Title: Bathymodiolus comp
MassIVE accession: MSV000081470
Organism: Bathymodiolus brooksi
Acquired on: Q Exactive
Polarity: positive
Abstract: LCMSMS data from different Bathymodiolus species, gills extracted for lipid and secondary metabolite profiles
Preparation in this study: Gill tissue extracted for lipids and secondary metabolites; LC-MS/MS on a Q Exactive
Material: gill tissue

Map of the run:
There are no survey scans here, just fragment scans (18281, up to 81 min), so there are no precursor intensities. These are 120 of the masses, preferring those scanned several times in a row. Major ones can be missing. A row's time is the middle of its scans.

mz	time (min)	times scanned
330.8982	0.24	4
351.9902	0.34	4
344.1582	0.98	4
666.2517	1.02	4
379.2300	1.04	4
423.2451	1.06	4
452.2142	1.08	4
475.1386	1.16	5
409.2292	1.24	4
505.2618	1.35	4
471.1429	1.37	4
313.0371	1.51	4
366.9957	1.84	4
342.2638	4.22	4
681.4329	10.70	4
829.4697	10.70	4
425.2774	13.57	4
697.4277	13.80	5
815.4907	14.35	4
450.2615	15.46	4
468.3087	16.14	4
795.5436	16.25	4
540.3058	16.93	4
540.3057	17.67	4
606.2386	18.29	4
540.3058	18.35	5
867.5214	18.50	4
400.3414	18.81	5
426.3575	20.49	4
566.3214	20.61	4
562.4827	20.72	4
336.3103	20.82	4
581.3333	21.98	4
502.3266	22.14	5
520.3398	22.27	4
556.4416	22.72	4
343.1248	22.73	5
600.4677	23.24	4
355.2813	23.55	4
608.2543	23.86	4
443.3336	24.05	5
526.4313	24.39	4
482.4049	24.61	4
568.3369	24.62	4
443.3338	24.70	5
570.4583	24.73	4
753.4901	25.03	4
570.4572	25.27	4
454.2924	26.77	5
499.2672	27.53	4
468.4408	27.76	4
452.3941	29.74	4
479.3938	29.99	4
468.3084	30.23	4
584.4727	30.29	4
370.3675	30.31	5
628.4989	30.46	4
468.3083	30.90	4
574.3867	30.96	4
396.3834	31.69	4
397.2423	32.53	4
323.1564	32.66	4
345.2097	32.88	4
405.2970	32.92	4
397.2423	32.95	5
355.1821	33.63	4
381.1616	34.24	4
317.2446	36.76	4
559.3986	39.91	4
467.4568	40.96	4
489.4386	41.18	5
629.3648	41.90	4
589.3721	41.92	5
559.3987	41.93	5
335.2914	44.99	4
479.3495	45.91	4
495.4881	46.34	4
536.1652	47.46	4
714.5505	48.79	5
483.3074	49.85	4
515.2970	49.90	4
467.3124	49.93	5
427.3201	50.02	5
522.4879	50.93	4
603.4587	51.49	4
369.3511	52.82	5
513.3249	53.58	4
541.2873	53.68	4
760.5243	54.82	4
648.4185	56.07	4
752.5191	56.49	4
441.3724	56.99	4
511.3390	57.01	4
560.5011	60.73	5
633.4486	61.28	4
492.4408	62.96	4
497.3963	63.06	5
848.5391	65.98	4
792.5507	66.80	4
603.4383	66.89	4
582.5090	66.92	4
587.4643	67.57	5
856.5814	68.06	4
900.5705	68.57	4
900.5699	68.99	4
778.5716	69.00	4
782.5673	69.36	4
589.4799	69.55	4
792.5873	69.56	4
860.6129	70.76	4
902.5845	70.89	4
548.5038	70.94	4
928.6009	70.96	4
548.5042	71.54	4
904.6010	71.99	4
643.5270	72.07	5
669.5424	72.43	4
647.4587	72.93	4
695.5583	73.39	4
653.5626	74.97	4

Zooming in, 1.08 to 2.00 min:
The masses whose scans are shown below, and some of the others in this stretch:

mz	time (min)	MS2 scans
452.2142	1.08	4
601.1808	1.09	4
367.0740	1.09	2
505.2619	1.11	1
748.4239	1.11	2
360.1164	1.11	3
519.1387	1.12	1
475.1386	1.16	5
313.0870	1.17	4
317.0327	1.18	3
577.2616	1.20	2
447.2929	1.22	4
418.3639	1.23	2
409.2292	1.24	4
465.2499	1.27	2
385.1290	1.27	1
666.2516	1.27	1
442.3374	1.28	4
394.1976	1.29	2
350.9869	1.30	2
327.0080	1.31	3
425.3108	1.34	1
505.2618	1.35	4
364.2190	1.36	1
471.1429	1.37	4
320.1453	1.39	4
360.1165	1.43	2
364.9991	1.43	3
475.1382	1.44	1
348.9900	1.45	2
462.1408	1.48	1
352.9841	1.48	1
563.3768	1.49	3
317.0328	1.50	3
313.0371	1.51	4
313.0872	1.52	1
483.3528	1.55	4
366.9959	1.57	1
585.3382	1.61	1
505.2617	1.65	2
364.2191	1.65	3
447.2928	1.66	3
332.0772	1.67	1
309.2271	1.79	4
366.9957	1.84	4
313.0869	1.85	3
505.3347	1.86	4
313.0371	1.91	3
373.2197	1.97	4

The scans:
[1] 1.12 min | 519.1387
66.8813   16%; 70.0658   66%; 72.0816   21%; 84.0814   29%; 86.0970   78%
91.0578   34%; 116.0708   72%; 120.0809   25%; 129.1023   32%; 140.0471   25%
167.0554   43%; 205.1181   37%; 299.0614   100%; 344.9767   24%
Reads as metal adduct ion.

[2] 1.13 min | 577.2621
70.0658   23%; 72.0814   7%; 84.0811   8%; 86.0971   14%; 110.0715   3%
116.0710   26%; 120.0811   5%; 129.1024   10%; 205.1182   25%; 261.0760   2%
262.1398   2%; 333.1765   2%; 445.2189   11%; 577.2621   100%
By mass alone: 129.1024 C6H13N2O+, 120.0811 C8H10N+, 116.0710 C5H10NO2+, 110.0715 C5H8N3+, 86.0971 C5H12N+, 84.0811 C5H10N+, 72.0814 C4H10N+, 70.0658 C4H8N+.

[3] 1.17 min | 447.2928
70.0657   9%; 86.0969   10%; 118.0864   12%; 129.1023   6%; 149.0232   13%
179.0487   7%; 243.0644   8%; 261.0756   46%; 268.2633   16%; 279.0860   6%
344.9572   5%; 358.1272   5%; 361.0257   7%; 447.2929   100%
By mass alone: 129.1023 C6H13N2O+, 118.0864 C5H12NO2+, 86.0969 C5H12N+, 70.0657 C4H8N+.

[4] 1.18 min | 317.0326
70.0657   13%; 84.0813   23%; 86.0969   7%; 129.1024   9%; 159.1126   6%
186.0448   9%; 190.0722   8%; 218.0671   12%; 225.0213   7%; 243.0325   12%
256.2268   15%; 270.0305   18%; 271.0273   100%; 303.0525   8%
Mass differences fit CH2O2 to 271.0273, C2H2O3 to 243.0325. By mass alone: 86.0969 C5H12N+, 84.0813 C5H10N+, 70.0657 C4H8N+.

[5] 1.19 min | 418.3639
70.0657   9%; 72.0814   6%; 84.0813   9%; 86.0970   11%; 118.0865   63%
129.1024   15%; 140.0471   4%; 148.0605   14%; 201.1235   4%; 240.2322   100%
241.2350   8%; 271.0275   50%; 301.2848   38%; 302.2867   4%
By mass alone: 129.1024 C6H13N2O+, 118.0865 C5H12NO2+, 86.0970 C5H12N+, 84.0813 C5H10N+, 72.0814 C4H10N+, 70.0657 C4H8N+.

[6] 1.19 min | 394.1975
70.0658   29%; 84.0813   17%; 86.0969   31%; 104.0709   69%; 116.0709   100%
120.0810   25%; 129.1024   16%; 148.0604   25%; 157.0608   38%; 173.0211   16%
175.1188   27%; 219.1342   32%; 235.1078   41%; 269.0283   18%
Best ion formula, uncertain: C19H28N3O6+. The call may need more than this one scan.
Peak assignments: 235.1078 C12H15N2O3+; 219.1342 C9H19N2O4+; 157.0608 C6H9N2O3+; 148.0604 C5H10NO4+; 129.1024 C6H13N2O+; 120.0810 C8H10N+; 116.0709 C5H10NO2+; 104.0709 C4H10NO2+; 86.0969 C5H12N+; 84.0813 C5H10N+; 70.0658 C4H8N+
Candidates for C19H27N3O6 [M+H]+, with the chance of each: Ile-Asp-Phe, CCC(C)C(N)C(=O)NC(CC(=O)O)C(=O)NC(Cc1ccccc1)C(=O)O: 0.11; Leu-Asp-Phe, CC(C)CC(N)C(=O)NC(CC(=O)O)C(=O)NC(Cc1ccccc1)C(=O)O: 0.06; none of these: 0.83

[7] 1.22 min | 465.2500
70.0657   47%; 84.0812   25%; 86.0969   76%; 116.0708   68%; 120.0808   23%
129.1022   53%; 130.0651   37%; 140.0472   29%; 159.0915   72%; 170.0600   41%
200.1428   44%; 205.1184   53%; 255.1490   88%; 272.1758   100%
By mass alone: 130.0651 C9H8N+, 129.1022 C6H13N2O+, 120.0808 C8H10N+, 116.0708 C5H10NO2+, 86.0969 C5H12N+, 84.0812 C5H10N+, 70.0657 C4H8N+.

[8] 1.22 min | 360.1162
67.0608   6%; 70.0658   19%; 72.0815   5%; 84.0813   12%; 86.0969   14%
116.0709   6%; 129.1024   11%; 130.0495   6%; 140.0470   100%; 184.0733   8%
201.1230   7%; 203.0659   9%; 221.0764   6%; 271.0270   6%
By mass alone: 129.1024 C6H13N2O+, 116.0709 C5H10NO2+, 86.0969 C5H12N+, 84.0813 C5H10N+, 72.0815 C4H10N+, 70.0658 C4H8N+.

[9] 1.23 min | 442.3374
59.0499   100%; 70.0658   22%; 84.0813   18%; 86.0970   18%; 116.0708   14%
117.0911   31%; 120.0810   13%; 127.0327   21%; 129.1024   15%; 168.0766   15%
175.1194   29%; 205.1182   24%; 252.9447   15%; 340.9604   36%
Best ion formula, uncertain: C21H48NO8+.
Peak assignments: 117.0911 C6H13O2+; 59.0499 C3H7O+

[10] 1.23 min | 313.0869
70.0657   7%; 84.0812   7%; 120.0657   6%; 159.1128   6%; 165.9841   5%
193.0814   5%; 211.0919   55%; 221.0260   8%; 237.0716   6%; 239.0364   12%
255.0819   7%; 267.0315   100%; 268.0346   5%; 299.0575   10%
By mass alone: 159.1128 C7H15N2O2+, 120.0657 C4H10NO3+, 84.0812 C5H10N+, 70.0657 C4H8N+.

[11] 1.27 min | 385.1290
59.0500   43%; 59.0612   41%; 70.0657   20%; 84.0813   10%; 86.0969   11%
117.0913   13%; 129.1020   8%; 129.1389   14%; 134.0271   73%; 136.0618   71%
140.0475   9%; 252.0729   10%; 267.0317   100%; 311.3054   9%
Tentatively S-adenosylhomocysteine, Nc1ncnc2c1ncn2C1OC(CSCCC(N)C(=O)O)C(O)C1O (C14H20N6O5S, [M+H]+). Class: 5'-deoxyribonucleosides.
Peak assignments: 267.0317 C10H9N3O4S+•; 252.0729 C9H10N5O4+; 134.0271 C4H8NO2S+; 129.1389 C7H17N2+; 129.1020 C6H13N2O+; 117.0913 C6H13O2+; 86.0969 C5H12N+; 84.0813 C5H10N+; 70.0657 C4H8N+; 59.0612 C2H7N2+; 59.0500 C3H7O+
Candidates for C14H20N6O5S [M+H]+, with the chance of each: S-adenosylhomocysteine, Nc1ncnc2c1ncn2C1OC(CSCCC(N)C(=O)O)C(O)C1O: 0.60; none of these: 0.40

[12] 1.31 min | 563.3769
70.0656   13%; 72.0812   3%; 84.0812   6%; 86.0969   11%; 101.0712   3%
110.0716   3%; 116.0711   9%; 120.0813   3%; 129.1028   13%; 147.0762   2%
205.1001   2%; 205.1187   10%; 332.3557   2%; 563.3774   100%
By mass alone: 129.1028 C6H13N2O+, 120.0813 C8H10N+, 116.0711 C5H10NO2+, 110.0716 C5H8N3+, 101.0712 C4H9N2O+, 86.0969 C5H12N+, 84.0812 C5H10N+, 72.0812 C4H10N+, 70.0656 C4H8N+.

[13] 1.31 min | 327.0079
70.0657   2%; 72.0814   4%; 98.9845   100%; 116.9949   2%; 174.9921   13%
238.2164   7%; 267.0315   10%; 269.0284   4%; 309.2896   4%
Best ion formula, uncertain: C9H19Cl3O4P+. This scan alone may not settle the call.
Peak assignments: 267.0315 C7H18Cl2O4P+ (loss of C2HCl)
Candidates for C9H18Cl3O4P [M+H]+, with the chance of each: Tris(1-chloro-2-propyl)phosphate, CC(CCl)OP(=O)(OC(C)CCl)OC(C)CCl: 0.26; Tris(2-chloropropyl) phosphate, CC(Cl)COP(=O)(OCC(C)Cl)OCC(C)Cl: 0.09; none of these: 0.65

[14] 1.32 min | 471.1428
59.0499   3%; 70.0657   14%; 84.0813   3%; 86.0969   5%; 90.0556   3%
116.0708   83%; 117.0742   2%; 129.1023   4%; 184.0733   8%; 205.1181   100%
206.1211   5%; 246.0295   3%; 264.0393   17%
By mass alone: 116.0708 C5H10NO2+, 86.0969 C5H12N+, 70.0657 C4H8N+.

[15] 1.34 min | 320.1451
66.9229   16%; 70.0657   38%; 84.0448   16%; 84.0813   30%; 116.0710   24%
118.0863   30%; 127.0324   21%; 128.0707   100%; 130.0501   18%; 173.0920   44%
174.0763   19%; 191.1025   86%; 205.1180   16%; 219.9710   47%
Tentatively gamma-glutamyl-meso-diaminopimelic acid, NC(CCCC(NC(=O)CCC(N)C(=O)O)C(=O)O)C(=O)O (C12H21N3O7, [M+H]+). Class: Carboxylic acids and derivatives.
Peak assignments: 205.1180 C8H17N2O4+; 191.1025 C7H15N2O4+; 174.0763 C7H12NO4+; 173.0920 C7H13N2O3+; 130.0501 C5H8NO3+; 128.0707 C6H10NO2+; 118.0863 C5H12NO2+; 116.0710 C5H10NO2+; 84.0813 C5H10N+; 84.0448 C4H6NO+; 70.0657 C4H8N+
Candidates for C12H21N3O7 [M+H]+, with the chance of each: gamma-glutamyl-meso-diaminopimelic acid, NC(CCCC(NC(=O)CCC(N)C(=O)O)C(=O)O)C(=O)O: 0.58; NC(CCCC(N)C(=O)OC(=O)C(N)CCC(=O)O)C(=O)O: 0.04; none of these: 0.38

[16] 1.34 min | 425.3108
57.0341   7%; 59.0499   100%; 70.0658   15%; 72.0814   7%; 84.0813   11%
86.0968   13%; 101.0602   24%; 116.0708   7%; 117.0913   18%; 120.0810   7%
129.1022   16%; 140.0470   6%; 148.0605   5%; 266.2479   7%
By mass alone: 129.1022 C6H13N2O+, 120.0810 C8H10N+, 117.0913 C6H13O2+, 116.0708 C5H10NO2+, 101.0602 C5H9O2+, 86.0968 C5H12N+, 84.0813 C5H10N+, 72.0814 C4H10N+, 70.0658 C4H8N+, 57.0341 C3H5O+.

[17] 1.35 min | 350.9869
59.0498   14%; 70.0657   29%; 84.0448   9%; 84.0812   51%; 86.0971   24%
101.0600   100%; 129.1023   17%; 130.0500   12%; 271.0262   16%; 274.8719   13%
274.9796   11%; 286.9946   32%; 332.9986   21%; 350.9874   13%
By mass alone: 130.0500 C5H8NO3+, 129.1023 C6H13N2O+, 101.0600 C5H9O2+, 86.0971 C5H12N+, 84.0812 C5H10N+, 84.0448 C4H6NO+, 70.0657 C4H8N+, 59.0498 C3H7O+.

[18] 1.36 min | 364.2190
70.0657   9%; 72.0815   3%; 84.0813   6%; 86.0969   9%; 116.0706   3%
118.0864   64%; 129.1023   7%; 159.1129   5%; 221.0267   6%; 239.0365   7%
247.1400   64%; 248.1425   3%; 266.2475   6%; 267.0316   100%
By mass alone: 129.1023 C6H13N2O+, 118.0864 C5H12NO2+, 86.0969 C5H12N+, 84.0813 C5H10N+, 70.0657 C4H8N+.

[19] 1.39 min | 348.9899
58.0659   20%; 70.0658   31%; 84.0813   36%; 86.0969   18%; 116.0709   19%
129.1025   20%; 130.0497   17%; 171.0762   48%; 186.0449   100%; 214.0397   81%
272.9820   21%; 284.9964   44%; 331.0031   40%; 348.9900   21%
By mass alone: 130.0497 C5H8NO3+, 129.1025 C6H13N2O+, 116.0709 C5H10NO2+, 86.0969 C5H12N+, 84.0813 C5H10N+, 70.0658 C4H8N+.

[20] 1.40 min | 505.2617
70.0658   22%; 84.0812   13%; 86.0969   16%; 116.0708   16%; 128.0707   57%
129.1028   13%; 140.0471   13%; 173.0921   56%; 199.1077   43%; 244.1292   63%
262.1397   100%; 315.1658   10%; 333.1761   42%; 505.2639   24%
Best ion formula, uncertain: C20H37N6O9+.
Peak assignments: 505.2639 C20H37N6O9+ (precursor); 315.1658 C12H27O9+; 262.1397 C10H20N3O5+; 244.1292 C10H18N3O4+; 199.1077 C9H15N2O3+; 173.0921 C7H13N2O3+; 140.0471 C7H8O3+•; 129.1028 C6H13N2O+; 128.0707 C6H10NO2+; 116.0708 C5H10NO2+; 86.0969 C5H12N+; 84.0812 C5H10N+; 70.0658 C4H8N+

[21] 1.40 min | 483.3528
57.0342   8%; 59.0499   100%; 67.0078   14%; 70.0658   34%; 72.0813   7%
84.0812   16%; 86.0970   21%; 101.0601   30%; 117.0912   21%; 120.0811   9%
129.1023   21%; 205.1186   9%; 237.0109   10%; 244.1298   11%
By mass alone: 129.1023 C6H13N2O+, 120.0811 C8H10N+, 117.0912 C6H13O2+, 101.0601 C5H9O2+, 86.0970 C5H12N+, 84.0812 C5H10N+, 72.0813 C4H10N+, 70.0658 C4H8N+.

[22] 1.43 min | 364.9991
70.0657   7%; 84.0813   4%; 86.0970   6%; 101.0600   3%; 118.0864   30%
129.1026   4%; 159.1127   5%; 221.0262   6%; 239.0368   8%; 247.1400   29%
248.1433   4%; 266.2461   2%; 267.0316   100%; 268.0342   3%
By mass alone: 118.0864 C5H12NO2+, 86.0970 C5H12N+, 70.0657 C4H8N+.

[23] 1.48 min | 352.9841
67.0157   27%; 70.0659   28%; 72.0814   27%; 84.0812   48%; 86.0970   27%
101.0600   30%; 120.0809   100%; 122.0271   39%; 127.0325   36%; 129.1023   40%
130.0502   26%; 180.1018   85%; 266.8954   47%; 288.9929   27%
By mass alone: 130.0502 C5H8NO3+, 129.1023 C6H13N2O+, 120.0809 C8H10N+, 101.0600 C5H9O2+, 86.0970 C5H12N+, 84.0812 C5H10N+, 72.0814 C4H10N+.

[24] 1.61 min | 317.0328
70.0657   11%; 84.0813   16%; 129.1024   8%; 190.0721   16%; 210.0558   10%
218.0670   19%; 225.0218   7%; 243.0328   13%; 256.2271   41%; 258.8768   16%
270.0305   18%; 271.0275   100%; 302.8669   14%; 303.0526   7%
Mass differences fit CH2O2 to 271.0275, C2H2O3 to 243.0328. By mass alone: 84.0813 C5H10N+, 70.0657 C4H8N+.

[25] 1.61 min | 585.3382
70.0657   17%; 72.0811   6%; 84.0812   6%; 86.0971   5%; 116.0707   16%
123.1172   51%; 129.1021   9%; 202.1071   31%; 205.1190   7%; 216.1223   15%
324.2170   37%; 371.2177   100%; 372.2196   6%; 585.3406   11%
By mass alone: 129.1021 C6H13N2O+, 123.1172 C9H15+, 116.0707 C5H10NO2+, 86.0971 C5H12N+, 84.0812 C5H10N+, 72.0811 C4H10N+, 70.0657 C4H8N+.

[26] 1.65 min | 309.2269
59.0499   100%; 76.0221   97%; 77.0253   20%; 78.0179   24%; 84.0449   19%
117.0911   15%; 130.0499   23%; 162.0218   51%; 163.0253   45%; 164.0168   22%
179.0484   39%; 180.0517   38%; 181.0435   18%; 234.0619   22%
By mass alone: 117.0911 C6H13O2+, 84.0449 C4H6NO+.

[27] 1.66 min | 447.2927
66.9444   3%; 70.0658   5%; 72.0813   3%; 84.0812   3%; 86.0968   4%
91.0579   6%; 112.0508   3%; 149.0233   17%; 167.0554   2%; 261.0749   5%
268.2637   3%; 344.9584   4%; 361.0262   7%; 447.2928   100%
By mass alone: 149.0233 C8H5O3+, 112.0508 C4H6N3O+, 86.0968 C5H12N+, 84.0812 C5H10N+, 72.0813 C4H10N+, 70.0658 C4H8N+.

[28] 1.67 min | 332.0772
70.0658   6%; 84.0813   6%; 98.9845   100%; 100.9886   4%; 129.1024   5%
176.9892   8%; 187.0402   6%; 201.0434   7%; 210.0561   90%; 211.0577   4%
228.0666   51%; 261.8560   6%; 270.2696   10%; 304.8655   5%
By mass alone: 84.0813 C5H10N+, 70.0658 C4H8N+. Tentative formulas, best first: C11H19NNaO7S+, score 0.38.

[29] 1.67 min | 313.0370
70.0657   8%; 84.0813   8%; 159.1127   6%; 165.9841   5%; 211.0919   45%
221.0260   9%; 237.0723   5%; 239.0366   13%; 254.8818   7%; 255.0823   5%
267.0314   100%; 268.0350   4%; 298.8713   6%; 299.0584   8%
Mass differences fit CH2O2 to 267.0314, C2H2O3 to 239.0366. By mass alone: 84.0813 C5H10N+, 70.0657 C4H8N+.

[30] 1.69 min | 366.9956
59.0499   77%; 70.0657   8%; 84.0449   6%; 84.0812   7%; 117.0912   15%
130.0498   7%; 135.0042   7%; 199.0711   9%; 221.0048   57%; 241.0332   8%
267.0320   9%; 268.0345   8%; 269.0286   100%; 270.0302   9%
By mass alone: 130.0498 C5H8NO3+, 117.0912 C6H13O2+, 84.0812 C5H10N+, 84.0449 C4H6NO+, 70.0657 C4H8N+.

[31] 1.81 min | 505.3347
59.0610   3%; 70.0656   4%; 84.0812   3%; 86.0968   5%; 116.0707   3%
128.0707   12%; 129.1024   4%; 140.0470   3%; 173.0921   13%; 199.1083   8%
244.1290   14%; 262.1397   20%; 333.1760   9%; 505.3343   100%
By mass alone: 173.0921 C7H13N2O3+, 129.1024 C6H13N2O+, 128.0707 C6H10NO2+, 116.0707 C5H10NO2+, 86.0968 C5H12N+, 84.0812 C5H10N+, 70.0656 C4H8N+, 59.0610 C2H7N2+.

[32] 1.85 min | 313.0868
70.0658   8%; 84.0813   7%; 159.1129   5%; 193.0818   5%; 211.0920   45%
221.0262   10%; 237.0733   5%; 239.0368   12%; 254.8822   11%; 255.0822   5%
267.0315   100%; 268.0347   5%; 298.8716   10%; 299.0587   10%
By mass alone: 84.0813 C5H10N+, 70.0658 C4H8N+.

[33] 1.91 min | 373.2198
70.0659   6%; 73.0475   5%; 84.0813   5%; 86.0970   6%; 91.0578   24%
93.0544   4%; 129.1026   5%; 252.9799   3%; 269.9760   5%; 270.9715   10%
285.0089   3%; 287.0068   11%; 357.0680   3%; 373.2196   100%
By mass alone: 129.1026 C6H13N2O+, 93.0544 C3H9O3+, 86.0970 C5H12N+, 84.0813 C5H10N+.

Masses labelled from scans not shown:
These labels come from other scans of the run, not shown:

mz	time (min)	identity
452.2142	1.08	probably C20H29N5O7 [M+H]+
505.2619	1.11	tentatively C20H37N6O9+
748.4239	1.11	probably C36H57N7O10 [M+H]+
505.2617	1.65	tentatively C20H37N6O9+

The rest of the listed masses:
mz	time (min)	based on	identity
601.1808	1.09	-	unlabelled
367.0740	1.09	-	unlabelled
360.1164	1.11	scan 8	unlabelled
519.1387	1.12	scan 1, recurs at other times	probably a metal adduct ion (perhaps background, or a peak's tail)
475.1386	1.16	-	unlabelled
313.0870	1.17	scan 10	unlabelled
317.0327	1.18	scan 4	unlabelled
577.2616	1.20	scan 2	unlabelled
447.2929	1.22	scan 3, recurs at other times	unlabelled (perhaps background, or a peak's tail)
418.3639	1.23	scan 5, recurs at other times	unlabelled (perhaps background, or a peak's tail)
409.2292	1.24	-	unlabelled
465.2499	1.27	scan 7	unlabelled
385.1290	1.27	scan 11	tentatively S-adenosylhomocysteine, C14H20N6O5S [M+H]+
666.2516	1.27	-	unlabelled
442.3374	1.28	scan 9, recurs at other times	tentatively C21H48NO8+ (perhaps background, or a peak's tail)
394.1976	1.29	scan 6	tentatively C19H28N3O6+
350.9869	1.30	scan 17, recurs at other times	unlabelled (perhaps background, or a peak's tail)
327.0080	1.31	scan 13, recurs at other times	tentatively C9H19Cl3O4P+ (perhaps background, or a peak's tail)
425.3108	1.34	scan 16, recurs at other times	unlabelled (perhaps background, or a peak's tail)
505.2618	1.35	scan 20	tentatively C20H37N6O9+
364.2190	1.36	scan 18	unlabelled
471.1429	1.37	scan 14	unlabelled
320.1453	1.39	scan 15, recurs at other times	tentatively gamma-glutamyl-meso-diaminopimelic acid, C12H21N3O7 [M+H]+ (perhaps background, or a peak's tail)
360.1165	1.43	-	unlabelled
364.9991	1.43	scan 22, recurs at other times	unlabelled (perhaps background, or a peak's tail)
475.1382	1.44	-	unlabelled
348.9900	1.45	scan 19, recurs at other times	unlabelled (perhaps background, or a peak's tail)
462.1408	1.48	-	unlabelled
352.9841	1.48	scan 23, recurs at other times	unlabelled (perhaps background, or a peak's tail)
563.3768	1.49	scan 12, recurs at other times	unlabelled (perhaps background, or a peak's tail)
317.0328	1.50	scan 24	unlabelled
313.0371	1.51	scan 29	unlabelled
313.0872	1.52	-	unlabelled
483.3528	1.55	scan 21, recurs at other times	unlabelled (perhaps background, or a peak's tail)
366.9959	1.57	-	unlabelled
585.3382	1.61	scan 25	unlabelled
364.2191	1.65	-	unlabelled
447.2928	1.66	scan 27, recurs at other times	unlabelled (perhaps background, or a peak's tail)
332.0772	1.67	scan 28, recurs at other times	unlabelled (perhaps background, or a peak's tail)
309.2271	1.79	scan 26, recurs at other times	unlabelled (perhaps background, or a peak's tail)
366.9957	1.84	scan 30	unlabelled
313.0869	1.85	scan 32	unlabelled
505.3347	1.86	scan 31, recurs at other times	unlabelled (perhaps background, or a peak's tail)
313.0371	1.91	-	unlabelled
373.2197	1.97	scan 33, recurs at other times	unlabelled (perhaps background, or a peak's tail)